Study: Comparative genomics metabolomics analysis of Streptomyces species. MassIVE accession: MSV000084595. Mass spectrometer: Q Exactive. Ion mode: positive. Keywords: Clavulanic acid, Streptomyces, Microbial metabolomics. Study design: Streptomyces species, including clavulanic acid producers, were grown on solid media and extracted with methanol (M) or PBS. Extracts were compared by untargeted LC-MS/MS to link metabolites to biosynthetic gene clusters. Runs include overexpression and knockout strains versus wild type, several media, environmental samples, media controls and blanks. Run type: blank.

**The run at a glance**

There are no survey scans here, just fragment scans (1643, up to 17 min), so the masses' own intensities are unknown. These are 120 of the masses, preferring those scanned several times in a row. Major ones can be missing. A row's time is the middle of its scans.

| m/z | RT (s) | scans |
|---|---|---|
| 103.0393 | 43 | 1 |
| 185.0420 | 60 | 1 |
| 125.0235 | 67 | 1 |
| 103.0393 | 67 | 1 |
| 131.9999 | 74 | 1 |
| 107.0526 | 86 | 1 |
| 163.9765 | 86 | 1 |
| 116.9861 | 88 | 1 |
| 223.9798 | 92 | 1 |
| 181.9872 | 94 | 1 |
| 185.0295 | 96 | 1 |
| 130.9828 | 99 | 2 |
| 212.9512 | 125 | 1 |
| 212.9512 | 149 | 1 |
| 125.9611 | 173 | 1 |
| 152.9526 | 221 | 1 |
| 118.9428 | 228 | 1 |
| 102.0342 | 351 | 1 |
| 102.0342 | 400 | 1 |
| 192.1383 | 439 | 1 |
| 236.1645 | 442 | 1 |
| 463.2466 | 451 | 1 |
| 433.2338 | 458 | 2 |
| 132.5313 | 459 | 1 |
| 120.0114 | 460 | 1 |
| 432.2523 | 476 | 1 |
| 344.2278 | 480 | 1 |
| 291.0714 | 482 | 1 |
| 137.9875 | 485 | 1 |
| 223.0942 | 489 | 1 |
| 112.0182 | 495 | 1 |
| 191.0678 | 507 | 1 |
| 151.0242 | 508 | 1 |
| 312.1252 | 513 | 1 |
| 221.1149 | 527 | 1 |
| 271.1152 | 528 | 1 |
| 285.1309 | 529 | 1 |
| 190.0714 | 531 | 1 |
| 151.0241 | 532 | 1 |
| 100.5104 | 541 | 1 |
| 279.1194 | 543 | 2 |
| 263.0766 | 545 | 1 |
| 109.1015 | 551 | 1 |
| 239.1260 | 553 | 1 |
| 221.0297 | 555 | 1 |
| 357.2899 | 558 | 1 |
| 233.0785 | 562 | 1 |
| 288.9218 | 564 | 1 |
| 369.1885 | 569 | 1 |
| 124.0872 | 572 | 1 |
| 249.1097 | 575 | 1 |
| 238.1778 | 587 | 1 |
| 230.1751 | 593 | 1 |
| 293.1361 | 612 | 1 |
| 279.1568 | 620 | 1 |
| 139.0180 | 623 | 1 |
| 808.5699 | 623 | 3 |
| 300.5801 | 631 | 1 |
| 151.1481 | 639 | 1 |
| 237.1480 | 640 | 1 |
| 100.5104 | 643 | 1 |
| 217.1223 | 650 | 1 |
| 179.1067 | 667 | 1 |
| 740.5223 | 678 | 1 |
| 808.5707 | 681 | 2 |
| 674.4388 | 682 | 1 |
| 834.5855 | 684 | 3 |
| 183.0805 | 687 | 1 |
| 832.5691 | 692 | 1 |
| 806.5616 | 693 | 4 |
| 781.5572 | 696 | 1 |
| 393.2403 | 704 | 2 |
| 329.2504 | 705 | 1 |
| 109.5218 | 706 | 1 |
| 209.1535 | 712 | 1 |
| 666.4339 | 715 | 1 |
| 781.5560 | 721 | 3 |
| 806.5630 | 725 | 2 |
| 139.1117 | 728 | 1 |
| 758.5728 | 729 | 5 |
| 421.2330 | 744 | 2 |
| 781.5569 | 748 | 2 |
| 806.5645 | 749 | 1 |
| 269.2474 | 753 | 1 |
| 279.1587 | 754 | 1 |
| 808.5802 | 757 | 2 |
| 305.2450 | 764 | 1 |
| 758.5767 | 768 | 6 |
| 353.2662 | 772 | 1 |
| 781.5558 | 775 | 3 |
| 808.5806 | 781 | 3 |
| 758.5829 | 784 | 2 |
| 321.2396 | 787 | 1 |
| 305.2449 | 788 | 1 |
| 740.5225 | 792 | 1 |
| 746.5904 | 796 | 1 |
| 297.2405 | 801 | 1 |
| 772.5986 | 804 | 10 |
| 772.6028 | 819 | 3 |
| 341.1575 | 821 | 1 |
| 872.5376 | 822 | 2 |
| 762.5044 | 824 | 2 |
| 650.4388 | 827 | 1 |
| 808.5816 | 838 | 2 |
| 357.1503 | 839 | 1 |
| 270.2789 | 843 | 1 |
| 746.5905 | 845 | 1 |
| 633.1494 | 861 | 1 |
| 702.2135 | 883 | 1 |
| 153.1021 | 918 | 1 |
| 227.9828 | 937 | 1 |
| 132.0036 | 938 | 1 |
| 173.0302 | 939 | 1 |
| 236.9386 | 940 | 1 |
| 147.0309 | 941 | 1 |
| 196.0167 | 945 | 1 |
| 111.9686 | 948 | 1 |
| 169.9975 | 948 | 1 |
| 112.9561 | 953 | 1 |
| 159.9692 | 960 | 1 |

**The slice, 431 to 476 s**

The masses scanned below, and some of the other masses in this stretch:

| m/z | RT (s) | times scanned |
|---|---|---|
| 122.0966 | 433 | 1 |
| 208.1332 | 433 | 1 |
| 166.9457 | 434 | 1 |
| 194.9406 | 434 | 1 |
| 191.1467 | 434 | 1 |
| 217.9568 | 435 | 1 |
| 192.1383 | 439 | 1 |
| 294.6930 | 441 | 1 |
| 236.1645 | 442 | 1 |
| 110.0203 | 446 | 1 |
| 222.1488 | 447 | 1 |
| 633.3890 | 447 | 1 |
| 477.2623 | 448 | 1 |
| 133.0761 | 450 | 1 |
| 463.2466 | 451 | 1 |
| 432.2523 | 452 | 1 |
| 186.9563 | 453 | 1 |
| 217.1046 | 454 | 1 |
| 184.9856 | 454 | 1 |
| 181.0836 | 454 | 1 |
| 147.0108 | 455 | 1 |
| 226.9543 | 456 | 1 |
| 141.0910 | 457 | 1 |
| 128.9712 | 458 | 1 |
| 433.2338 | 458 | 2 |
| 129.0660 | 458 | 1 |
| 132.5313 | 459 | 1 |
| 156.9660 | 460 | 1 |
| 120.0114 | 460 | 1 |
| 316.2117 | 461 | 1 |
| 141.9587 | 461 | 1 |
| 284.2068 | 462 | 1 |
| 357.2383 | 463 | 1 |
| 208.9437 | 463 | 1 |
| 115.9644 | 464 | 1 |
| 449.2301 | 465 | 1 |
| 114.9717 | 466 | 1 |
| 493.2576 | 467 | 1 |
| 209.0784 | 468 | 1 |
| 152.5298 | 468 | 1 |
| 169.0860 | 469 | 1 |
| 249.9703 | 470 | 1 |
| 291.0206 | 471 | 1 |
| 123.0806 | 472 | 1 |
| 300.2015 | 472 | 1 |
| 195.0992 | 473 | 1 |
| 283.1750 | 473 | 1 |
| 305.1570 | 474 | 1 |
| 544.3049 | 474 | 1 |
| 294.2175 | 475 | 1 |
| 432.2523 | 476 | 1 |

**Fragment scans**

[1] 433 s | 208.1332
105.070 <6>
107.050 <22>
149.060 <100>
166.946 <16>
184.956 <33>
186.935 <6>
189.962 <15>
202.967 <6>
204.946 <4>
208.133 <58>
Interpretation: Ion formula C12H18NO2+; adduct and structure open. Estimated probability 0.99.
Peaks: m/z 105.070 C8H9+ | m/z 107.050 C7H7O+ | m/z 149.060 C9H9O2+ (C3H9N lost) | m/z 208.133 C12H18NO2+ (precursor)
Candidates, with the chance of each: C[N+](C)(C)Cc1ccc(CC(=O)O)cc1 as [M]+ (in silico) 10% | Phenylalanine betaine, C[N+](C)(C)C(Cc1ccccc1)C(=O)[O-] as [M]+ 5% | none of these 85%

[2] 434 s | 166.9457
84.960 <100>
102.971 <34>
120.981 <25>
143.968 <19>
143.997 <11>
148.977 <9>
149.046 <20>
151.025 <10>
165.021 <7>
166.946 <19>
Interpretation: Likely inorganic or metal-containing ion. Estimated probability 0.80.

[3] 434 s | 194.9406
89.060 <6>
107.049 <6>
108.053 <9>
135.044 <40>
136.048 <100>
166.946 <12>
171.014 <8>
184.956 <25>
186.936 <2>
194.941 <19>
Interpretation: Losses from the precursor: CO to 166.946. Formula: undetermined. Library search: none.

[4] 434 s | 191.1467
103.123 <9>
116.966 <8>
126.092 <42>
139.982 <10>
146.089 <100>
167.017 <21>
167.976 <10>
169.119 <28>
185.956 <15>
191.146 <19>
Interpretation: Losses from the precursor: C2H7N to 146.089. Formula: undetermined. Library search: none.

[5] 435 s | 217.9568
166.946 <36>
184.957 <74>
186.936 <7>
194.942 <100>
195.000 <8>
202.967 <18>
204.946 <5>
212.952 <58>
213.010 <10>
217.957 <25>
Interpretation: Likely inorganic or metal-containing ion. Estimated probability 0.80.

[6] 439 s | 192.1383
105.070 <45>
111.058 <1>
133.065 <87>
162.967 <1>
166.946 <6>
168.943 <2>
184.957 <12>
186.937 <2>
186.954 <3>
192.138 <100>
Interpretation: Ion formula C12H18NO+; adduct and structure open. Estimated probability 1.00.
Peaks: m/z 105.070 C8H9+ (C4H9NO lost) | m/z 133.065 C9H9O+ (C3H9N lost) | m/z 192.138 C12H18NO+ (precursor)
Candidates for C12H18NO [M]+, with the chance of each: (4-acetylphenyl)methyl-trimethylazanium, CC(=O)c1ccc(C[N+](C)(C)C)cc1 41% | none of these 59%

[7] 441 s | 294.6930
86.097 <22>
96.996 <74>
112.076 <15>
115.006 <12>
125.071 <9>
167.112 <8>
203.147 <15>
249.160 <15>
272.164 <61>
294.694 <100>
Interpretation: Formula: undetermined. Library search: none.

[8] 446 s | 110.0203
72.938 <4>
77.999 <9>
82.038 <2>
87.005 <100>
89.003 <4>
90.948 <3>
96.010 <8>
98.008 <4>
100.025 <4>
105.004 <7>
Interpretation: Likely inorganic or metal-containing ion. Estimated probability 0.92.

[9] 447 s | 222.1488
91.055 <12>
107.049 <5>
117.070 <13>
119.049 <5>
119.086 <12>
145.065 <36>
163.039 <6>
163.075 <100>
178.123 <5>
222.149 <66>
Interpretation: Ion formula C13H20NO2+; adduct and structure open. Estimated probability 0.99.
Peaks: m/z 91.055 C7H7+ | m/z 107.049 C7H7O+ | m/z 117.070 C9H9+ | m/z 119.049 C8H7O+ | m/z 119.086 C9H11+ | m/z 145.065 C10H9O+ | m/z 163.075 C10H11O2+ (C3H9N lost) | m/z 178.123 C11H16NO+ (C2H4O lost) | m/z 222.149 C13H20NO2+ (precursor)

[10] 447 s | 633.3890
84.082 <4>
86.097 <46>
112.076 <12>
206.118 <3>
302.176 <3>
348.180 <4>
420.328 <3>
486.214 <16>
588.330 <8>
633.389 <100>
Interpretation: Formula: undetermined. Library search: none.

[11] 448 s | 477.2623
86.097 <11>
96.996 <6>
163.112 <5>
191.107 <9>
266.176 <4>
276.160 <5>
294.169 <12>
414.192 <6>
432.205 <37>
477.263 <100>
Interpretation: Losses from the precursor: C2H7N to 432.205. Formula: undetermined. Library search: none.

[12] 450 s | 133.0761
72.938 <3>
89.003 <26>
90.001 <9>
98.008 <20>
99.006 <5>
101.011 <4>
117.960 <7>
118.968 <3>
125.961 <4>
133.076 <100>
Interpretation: Tentative composition C8H9N2+. The call may need more than this one scan.

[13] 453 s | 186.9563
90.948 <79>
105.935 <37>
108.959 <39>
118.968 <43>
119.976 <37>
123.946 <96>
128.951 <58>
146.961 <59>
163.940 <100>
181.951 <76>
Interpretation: Likely inorganic or metal-containing ion. Estimated probability 0.80.

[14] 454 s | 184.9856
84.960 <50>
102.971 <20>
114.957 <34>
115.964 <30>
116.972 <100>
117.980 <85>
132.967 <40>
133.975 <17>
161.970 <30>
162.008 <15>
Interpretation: Likely inorganic or metal-containing ion. Estimated probability 0.80.

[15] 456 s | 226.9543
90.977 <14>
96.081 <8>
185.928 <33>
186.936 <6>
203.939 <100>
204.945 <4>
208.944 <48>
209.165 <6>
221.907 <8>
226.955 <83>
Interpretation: Likely salt cluster ion. Estimated probability 0.80.

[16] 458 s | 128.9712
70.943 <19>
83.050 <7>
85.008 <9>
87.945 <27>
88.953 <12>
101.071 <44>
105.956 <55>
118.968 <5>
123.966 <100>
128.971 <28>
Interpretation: Formula: undetermined. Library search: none.

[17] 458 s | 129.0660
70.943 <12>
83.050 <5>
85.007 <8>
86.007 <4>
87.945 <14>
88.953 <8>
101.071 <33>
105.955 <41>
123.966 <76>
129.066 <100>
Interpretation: Ion formula C5H9N2O2+; adduct and structure open.

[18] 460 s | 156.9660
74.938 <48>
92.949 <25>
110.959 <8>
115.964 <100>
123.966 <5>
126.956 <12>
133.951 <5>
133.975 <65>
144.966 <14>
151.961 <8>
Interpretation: Likely inorganic or metal-containing ion. Estimated probability 0.80.

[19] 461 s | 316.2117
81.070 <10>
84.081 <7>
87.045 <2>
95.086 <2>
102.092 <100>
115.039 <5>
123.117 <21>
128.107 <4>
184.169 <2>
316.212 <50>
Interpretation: Likely formula C16H29NO5 ([M+H]+, ion C16H30NO5+). Estimated probability 0.91. Likely class: Fatty Acyls.
Peaks: m/z 81.070 C6H9+ | m/z 84.081 C5H10N+ | m/z 102.092 C5H12NO+ | m/z 115.039 C5H7O3+ | m/z 123.117 C9H15+ | m/z 316.212 C16H30NO5+ (precursor)
Candidates for C16H29NO5 [M+H]+, with the chance of each: COC(=O)CCC(=O)OCCN1C(C)(C)CC(O)CC1(C)C 11% | CC1(C)CC(OC(=O)CCCC(=O)O)CC(C)(C)N1CCO (in silico) 3% | COC(=O)CCC(=O)OC1CC(C)(C)N(CCO)C(C)(C)C1 (in silico) 3% | none of these 83%

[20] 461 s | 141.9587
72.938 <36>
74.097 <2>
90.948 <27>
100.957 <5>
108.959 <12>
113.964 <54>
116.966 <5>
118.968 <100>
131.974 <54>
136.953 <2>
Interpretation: Reads as chromium adduct ion (CrC2H4NO3+). Estimated probability 0.67.

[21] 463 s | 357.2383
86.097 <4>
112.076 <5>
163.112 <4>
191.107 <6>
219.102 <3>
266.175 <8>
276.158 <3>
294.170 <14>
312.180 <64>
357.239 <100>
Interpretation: Tentative composition C18H33N2O5+. This ion alone may not settle the call.

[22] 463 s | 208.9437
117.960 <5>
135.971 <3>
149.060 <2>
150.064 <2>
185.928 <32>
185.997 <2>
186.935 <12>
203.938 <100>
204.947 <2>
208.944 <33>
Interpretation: Likely inorganic or metal-containing ion. Estimated probability 0.80.

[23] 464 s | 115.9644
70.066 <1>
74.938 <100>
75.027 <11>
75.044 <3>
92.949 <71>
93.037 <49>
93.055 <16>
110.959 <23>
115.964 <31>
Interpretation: Likely inorganic or metal-containing ion. Estimated probability 0.80.

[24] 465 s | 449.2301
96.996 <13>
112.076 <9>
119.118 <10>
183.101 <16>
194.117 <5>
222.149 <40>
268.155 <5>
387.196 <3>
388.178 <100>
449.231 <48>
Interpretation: Formula: undetermined. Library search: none.

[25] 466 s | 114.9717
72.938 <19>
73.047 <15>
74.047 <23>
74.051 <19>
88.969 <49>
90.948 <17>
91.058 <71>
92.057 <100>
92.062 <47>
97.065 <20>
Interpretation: Reads as iron adduct ion (FeC2H5NO+). Estimated probability 0.97.

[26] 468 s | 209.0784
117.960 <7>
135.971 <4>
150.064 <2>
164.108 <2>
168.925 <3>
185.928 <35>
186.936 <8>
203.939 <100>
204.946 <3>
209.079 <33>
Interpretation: Ion formula C9H14NaO4+; adduct and structure open. This ion alone may not settle the call. Some main peaks are unassigned, so the spectrum may be mixed.

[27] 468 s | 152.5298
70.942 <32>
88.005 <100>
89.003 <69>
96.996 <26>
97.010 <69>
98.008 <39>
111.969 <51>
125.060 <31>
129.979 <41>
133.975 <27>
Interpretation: Formula: undetermined. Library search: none.

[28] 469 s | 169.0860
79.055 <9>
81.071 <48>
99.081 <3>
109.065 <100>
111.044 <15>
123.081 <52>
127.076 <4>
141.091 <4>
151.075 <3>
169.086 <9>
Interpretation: Level 3: related to the [M+H-H2O]+ ion of Vanylglycol, COc1cc(C(O)CO)ccc1O, with +H2 (+2.0157 Da). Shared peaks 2, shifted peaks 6. Ion formula C9H13O3+. Treat the relationship as a lead only.
Peaks: m/z 79.055 C6H7+ (C3H6O3 lost) | m/z 81.071 C6H9+ (C3H4O3 lost) | m/z 109.065 C7H9O+ (C2H4O2 lost) | m/z 111.044 C6H7O2+ (C3H6O lost) | m/z 123.081 C8H11O+ (CH2O2 lost) | m/z 127.076 C7H11O2+ (C2H2O lost) | m/z 151.075 C9H11O2+ (H2O lost) | m/z 169.086 C9H13O3+ (precursor)

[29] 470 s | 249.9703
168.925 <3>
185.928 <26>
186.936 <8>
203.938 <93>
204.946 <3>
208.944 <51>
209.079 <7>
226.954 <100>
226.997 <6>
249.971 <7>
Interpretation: Likely inorganic or metal-containing ion. Estimated probability 0.80.

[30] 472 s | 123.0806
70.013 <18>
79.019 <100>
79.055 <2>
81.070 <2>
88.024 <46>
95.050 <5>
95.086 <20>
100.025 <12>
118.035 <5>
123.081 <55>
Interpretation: Likely formula C8H10O ([M+H]+, ion C8H11O+). Estimated probability 0.96.
Peaks: m/z 79.019 C5H3O+ (C3H8 lost) | m/z 95.050 C6H7O+ (C2H4 lost) | m/z 95.086 C7H11+ (CO lost) | m/z 123.081 C8H11O+ (precursor)

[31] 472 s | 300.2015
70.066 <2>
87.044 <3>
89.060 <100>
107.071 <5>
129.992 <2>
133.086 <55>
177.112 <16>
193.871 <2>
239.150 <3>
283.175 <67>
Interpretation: [M+NH4]+ of C12H26O7: Hexaethylene glycol, OCCOCCOCCOCCOCCOCCO. Estimated probability 0.94.
Peaks: m/z 89.060 C4H9O2+ (piece *CCOCCO) | m/z 107.071 C4H11O3+ (piece *OCCOCCO) | m/z 133.086 C6H13O3+ (piece *CCOCCOCCO)
Candidates for C12H26O7 [M+NH4]+, with the chance of each: Hexaethylene glycol, OCCOCCOCCOCCOCCOCCO 94% | none of these 6%

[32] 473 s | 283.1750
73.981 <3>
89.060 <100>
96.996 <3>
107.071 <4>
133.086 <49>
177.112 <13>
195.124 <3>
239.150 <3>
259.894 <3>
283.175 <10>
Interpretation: Appears at about the same time as scan 31, and together they fit one molecule, C12H26O7, as [M+NH4]+ there and [M+H]+ here. [M+H]+ of Hexaethylene glycol (C12H26O7); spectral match. OCCOCCOCCOCCOCCOCCO. Class: Organic oxygen compounds > Organooxygen compounds.
Peaks: m/z 89.060 C4H9O2+ (piece *CCOCCO) | m/z 133.086 C6H13O3+ (piece *CCOCCOCCO) | m/z 177.112 C8H17O4+ (piece *CCOCCOCCOCCO) | m/z 195.124 C8H19O5+ (piece *OCCOCCOCCOCCO) | m/z 239.150 C10H23O6+ (C2H4O lost) | m/z 283.175 C12H27O7+ (precursor)

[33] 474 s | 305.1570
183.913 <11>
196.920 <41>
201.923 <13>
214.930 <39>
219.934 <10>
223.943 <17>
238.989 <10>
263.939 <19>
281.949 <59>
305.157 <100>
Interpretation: Comes out with scan 31, and the two masses fit one molecule, C12H26O7, as [M+NH4]+ there and [M+Na]+ here. That would make the ion C12H26NaO7+.

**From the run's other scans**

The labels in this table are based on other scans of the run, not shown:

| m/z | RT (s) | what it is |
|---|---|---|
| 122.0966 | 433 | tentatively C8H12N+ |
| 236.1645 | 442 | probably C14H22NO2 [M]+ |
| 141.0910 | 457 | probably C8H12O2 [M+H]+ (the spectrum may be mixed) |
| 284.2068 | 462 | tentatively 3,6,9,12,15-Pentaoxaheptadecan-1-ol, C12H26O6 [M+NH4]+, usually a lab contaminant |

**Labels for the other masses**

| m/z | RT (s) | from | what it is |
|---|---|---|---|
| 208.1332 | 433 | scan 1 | C12H18NO2+ |
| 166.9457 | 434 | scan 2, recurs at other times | probably an inorganic or metal-containing ion (perhaps background, or a peak's tail) |
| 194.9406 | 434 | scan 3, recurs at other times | unknown (perhaps background, or a peak's tail) |
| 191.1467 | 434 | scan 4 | unknown |
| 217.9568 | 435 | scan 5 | probably an inorganic or metal-containing ion |
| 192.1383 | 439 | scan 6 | C12H18NO+ |
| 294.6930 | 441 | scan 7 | unknown |
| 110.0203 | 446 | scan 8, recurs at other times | probably an inorganic or metal-containing ion (perhaps background, or a peak's tail) |
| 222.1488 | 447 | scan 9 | C13H20NO2+ |
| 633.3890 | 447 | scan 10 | unknown |
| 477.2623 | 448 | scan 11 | unknown |
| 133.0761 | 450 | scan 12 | tentatively C8H9N2+ |
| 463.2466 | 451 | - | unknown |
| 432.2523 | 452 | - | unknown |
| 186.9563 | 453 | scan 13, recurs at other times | probably an inorganic or metal-containing ion (perhaps background, or a peak's tail) |
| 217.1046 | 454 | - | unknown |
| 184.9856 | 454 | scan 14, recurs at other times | probably an inorganic or metal-containing ion (perhaps background, or a peak's tail) |
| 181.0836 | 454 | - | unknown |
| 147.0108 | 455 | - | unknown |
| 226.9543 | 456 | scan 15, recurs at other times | probably a salt cluster ion (perhaps background, or a peak's tail) |
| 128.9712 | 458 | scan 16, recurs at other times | unknown (perhaps background, or a peak's tail) |
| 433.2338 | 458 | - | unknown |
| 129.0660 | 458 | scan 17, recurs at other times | probably C5H9N2O2+ (perhaps background, or a peak's tail) |
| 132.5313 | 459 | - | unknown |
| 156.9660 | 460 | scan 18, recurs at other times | probably an inorganic or metal-containing ion (perhaps background, or a peak's tail) |
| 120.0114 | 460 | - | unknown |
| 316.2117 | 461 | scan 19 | probably C16H29NO5 [M+H]+ |
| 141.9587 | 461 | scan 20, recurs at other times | probably a chromium adduct ion (perhaps background, or a peak's tail) |
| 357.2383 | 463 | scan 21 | tentatively C18H33N2O5+ |
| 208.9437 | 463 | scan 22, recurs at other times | probably an inorganic or metal-containing ion (perhaps background, or a peak's tail) |
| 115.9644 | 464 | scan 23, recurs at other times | probably an inorganic or metal-containing ion (perhaps background, or a peak's tail) |
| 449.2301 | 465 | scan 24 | unknown |
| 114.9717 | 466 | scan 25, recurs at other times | probably an iron adduct ion (perhaps background, or a peak's tail) |
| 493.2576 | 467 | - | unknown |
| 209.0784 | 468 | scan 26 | probably C9H14NaO4+ (the spectrum may be mixed) |
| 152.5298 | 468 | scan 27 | unknown |
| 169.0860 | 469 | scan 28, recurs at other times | C9H13O3+ (perhaps background, or a peak's tail) |
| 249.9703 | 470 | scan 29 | probably an inorganic or metal-containing ion |
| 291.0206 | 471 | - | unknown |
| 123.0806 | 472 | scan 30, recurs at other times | probably C8H10O [M+H]+ (perhaps background, or a peak's tail) |
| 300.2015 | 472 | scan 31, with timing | probably [M+NH4]+ of the molecule that gives 283.1750 (putatively Hexaethylene glycol), usually a lab contaminant |
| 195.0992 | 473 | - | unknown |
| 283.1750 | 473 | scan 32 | putatively Hexaethylene glycol, C12H26O7 [M+H]+, usually a lab contaminant |
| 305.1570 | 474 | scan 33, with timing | probably [M+Na]+ of the molecule that gives 283.1750 (putatively Hexaethylene glycol), usually a lab contaminant |
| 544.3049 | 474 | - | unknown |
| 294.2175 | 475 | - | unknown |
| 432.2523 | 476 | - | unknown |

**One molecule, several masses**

- At 473 s, 3 masses probably come from one molecule, putatively Hexaethylene glycol (C12H26O7), usually a lab contaminant: 283.1750 [M+H]+, 305.1570 [M+Na]+ and 300.2015 [M+NH4]+.